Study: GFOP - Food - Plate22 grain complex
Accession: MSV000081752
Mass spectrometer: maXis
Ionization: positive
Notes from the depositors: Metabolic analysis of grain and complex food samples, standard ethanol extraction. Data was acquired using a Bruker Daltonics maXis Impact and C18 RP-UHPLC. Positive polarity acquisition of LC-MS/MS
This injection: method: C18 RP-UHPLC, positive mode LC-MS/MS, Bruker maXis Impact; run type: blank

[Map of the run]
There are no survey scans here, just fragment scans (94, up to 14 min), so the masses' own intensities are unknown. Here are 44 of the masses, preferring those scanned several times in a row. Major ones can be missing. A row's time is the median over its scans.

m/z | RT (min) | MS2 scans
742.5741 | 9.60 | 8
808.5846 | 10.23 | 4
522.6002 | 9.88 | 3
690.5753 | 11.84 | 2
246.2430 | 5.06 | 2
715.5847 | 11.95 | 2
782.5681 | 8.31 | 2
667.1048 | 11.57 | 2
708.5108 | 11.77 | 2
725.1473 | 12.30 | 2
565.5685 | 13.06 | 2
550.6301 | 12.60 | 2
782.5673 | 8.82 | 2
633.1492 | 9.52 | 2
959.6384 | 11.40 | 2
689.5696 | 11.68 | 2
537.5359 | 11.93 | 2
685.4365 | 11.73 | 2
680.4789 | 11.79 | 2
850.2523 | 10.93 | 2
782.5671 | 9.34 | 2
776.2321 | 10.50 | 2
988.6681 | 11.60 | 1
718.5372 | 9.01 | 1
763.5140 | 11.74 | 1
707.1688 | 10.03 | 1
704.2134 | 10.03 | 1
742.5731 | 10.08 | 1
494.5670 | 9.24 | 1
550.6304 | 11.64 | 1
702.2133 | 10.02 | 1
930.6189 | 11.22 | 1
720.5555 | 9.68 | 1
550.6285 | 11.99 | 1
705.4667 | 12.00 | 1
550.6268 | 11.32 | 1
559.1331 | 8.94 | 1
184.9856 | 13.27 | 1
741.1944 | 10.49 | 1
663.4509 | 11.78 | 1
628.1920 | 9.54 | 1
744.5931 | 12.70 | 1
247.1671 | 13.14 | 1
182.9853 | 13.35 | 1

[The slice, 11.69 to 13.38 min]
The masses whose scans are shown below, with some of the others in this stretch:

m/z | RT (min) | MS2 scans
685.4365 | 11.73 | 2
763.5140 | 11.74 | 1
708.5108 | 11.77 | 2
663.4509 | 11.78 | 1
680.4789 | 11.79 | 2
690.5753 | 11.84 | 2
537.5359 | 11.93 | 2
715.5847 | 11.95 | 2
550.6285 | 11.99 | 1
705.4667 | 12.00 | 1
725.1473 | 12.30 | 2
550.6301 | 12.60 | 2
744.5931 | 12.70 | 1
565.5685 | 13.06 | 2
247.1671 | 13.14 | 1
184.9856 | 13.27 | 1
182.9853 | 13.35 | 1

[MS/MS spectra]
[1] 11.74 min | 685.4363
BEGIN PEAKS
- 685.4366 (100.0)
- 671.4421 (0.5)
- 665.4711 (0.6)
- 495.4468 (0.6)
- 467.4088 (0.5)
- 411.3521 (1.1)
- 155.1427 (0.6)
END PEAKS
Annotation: Tentative composition C37H67O7P2+. A better scan would help confirm this.

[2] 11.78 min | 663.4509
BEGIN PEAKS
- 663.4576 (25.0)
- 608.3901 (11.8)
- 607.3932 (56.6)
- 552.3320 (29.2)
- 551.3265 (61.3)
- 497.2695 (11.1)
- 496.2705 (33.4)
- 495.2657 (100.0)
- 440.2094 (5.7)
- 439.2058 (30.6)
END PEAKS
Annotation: C42H63O4P, seen as [M+H]+. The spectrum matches Tris(2,4-di-tert-butylphenyl)phosphate, CC(C)(C)c1ccc(OP(=O)(Oc2ccc(C(C)(C)C)cc2C(C)(C)C)Oc2ccc(C(C)(C)C)cc2C(C)(C)C)c(C(C)(C)C)c1 (MSI level 2). Compound class: Organic acids and derivatives > Organic phosphoric acids and derivatives.

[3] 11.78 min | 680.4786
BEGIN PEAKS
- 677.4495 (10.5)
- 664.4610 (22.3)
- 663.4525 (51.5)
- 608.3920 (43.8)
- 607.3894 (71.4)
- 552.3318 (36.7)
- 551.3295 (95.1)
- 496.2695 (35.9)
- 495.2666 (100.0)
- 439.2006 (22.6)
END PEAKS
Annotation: Elutes with scan 2, and the two masses fit one molecule, C42H63O4P, as [M+H]+ there and [M+NH4]+ here. Mass differences fit NH3 to 663.4525. [M+NH4]+ of C42H63O4P, probably Tris(2,4-di-tert-butylphenyl)phosphate, CC(C)(C)c1ccc(OP(=O)(Oc2ccc(C(C)(C)C)cc2C(C)(C)C)Oc2ccc(C(C)(C)C)cc2C(C)(C)C)c(C(C)(C)C)c1. Class: Organic phosphoric acids and derivatives.
Possible structures for C42H63O4P [M+NH4]+ (probability):
  Tris(2,4-di-tert-butylphenyl)phosphate, CC(C)(C)c1ccc(OP(=O)(Oc2ccc(C(C)(C)C)cc2C(C)(C)C)Oc2ccc(C(C)(C)C)cc2C(C)(C)C)c(C(C)(C)C)c1: 80%
  not listed: 20%

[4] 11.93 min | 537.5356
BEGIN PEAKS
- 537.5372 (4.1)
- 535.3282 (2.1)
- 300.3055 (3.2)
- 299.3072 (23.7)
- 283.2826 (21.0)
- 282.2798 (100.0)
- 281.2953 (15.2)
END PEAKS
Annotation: Tentatively N-[2-(hexadecanoylamino)ethyl]hexadecanamide, CCCCCCCCCCCCCCCC(=O)NCCNC(=O)CCCCCCCCCCCCCCC or a related isomer (C34H68N2O2, [M+H]+). Class: Fatty Acyls.

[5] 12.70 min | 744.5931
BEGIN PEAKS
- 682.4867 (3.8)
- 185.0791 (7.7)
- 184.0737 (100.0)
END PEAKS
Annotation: A weak lead: PC O-34:2, C42H82NO7P, [M+H]+.

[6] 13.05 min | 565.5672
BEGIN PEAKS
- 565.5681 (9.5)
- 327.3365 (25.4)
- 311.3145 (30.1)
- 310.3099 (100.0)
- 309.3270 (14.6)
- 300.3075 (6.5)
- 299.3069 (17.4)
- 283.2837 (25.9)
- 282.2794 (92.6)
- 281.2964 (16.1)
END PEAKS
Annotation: [M+H]+ of C36H72N2O2; probably N-[2-(hexadecanoylamino)ethyl]octadecanamide, CCCCCCCCCCCCCCCCCC(=O)NCCNC(=O)CCCCCCCCCCCCCCC or a near isomer. Class: Fatty Acyls.

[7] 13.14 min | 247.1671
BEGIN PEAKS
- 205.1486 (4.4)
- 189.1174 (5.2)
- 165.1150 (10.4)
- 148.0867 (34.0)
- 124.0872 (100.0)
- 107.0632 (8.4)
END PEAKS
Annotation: Tentative composition C12H19N6+.

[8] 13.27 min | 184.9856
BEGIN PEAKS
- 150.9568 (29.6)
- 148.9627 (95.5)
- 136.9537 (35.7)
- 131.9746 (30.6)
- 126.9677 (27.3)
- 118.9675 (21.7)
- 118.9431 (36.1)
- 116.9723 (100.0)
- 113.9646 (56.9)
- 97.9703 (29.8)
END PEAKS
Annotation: Reads as inorganic or metal-containing ion.

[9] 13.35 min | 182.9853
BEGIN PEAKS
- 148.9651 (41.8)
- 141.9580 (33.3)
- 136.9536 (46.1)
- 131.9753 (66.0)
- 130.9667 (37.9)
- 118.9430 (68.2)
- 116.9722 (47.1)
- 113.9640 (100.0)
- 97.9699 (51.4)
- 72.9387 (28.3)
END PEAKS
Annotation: Reads as inorganic or metal-containing ion.

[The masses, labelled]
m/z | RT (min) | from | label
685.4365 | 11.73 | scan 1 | tentatively C37H67O7P2+
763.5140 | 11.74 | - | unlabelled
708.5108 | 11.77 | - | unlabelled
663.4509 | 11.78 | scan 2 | putatively Tris(2,4-di-tert-butylphenyl)phosphate, C42H63O4P [M+H]+, usually a lab contaminant
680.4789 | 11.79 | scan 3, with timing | probably [M+NH4]+ of the molecule that gives 663.4509 (putatively Tris(2,4-di-tert-butylphenyl)phosphate), usually a lab contaminant
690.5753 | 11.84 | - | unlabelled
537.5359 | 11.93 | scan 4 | tentatively N-[2-(hexadecanoylamino)ethyl]hexadecanamide or an isomer, C34H68N2O2 [M+H]+, usually a lab contaminant
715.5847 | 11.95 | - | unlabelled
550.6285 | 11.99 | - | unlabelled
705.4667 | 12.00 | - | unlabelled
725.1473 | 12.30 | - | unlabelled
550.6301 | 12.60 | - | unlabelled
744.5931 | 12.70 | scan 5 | tentatively PC O-34:2, C42H82NO7P [M+H]+
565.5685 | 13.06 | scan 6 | likely N-[2-(hexadecanoylamino)ethyl]octadecanamide or an isomer, C36H72N2O2 [M+H]+, usually a lab contaminant
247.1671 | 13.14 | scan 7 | tentatively C12H19N6+
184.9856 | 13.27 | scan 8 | probably an inorganic or metal-containing ion
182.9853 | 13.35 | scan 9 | probably an inorganic or metal-containing ion

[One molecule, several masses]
- At 11.78 min, 2 masses probably come from one molecule, putatively Tris(2,4-di-tert-butylphenyl)phosphate (C42H63O4P), usually a lab contaminant: 663.4509 [M+H]+ and 680.4789 [M+NH4]+.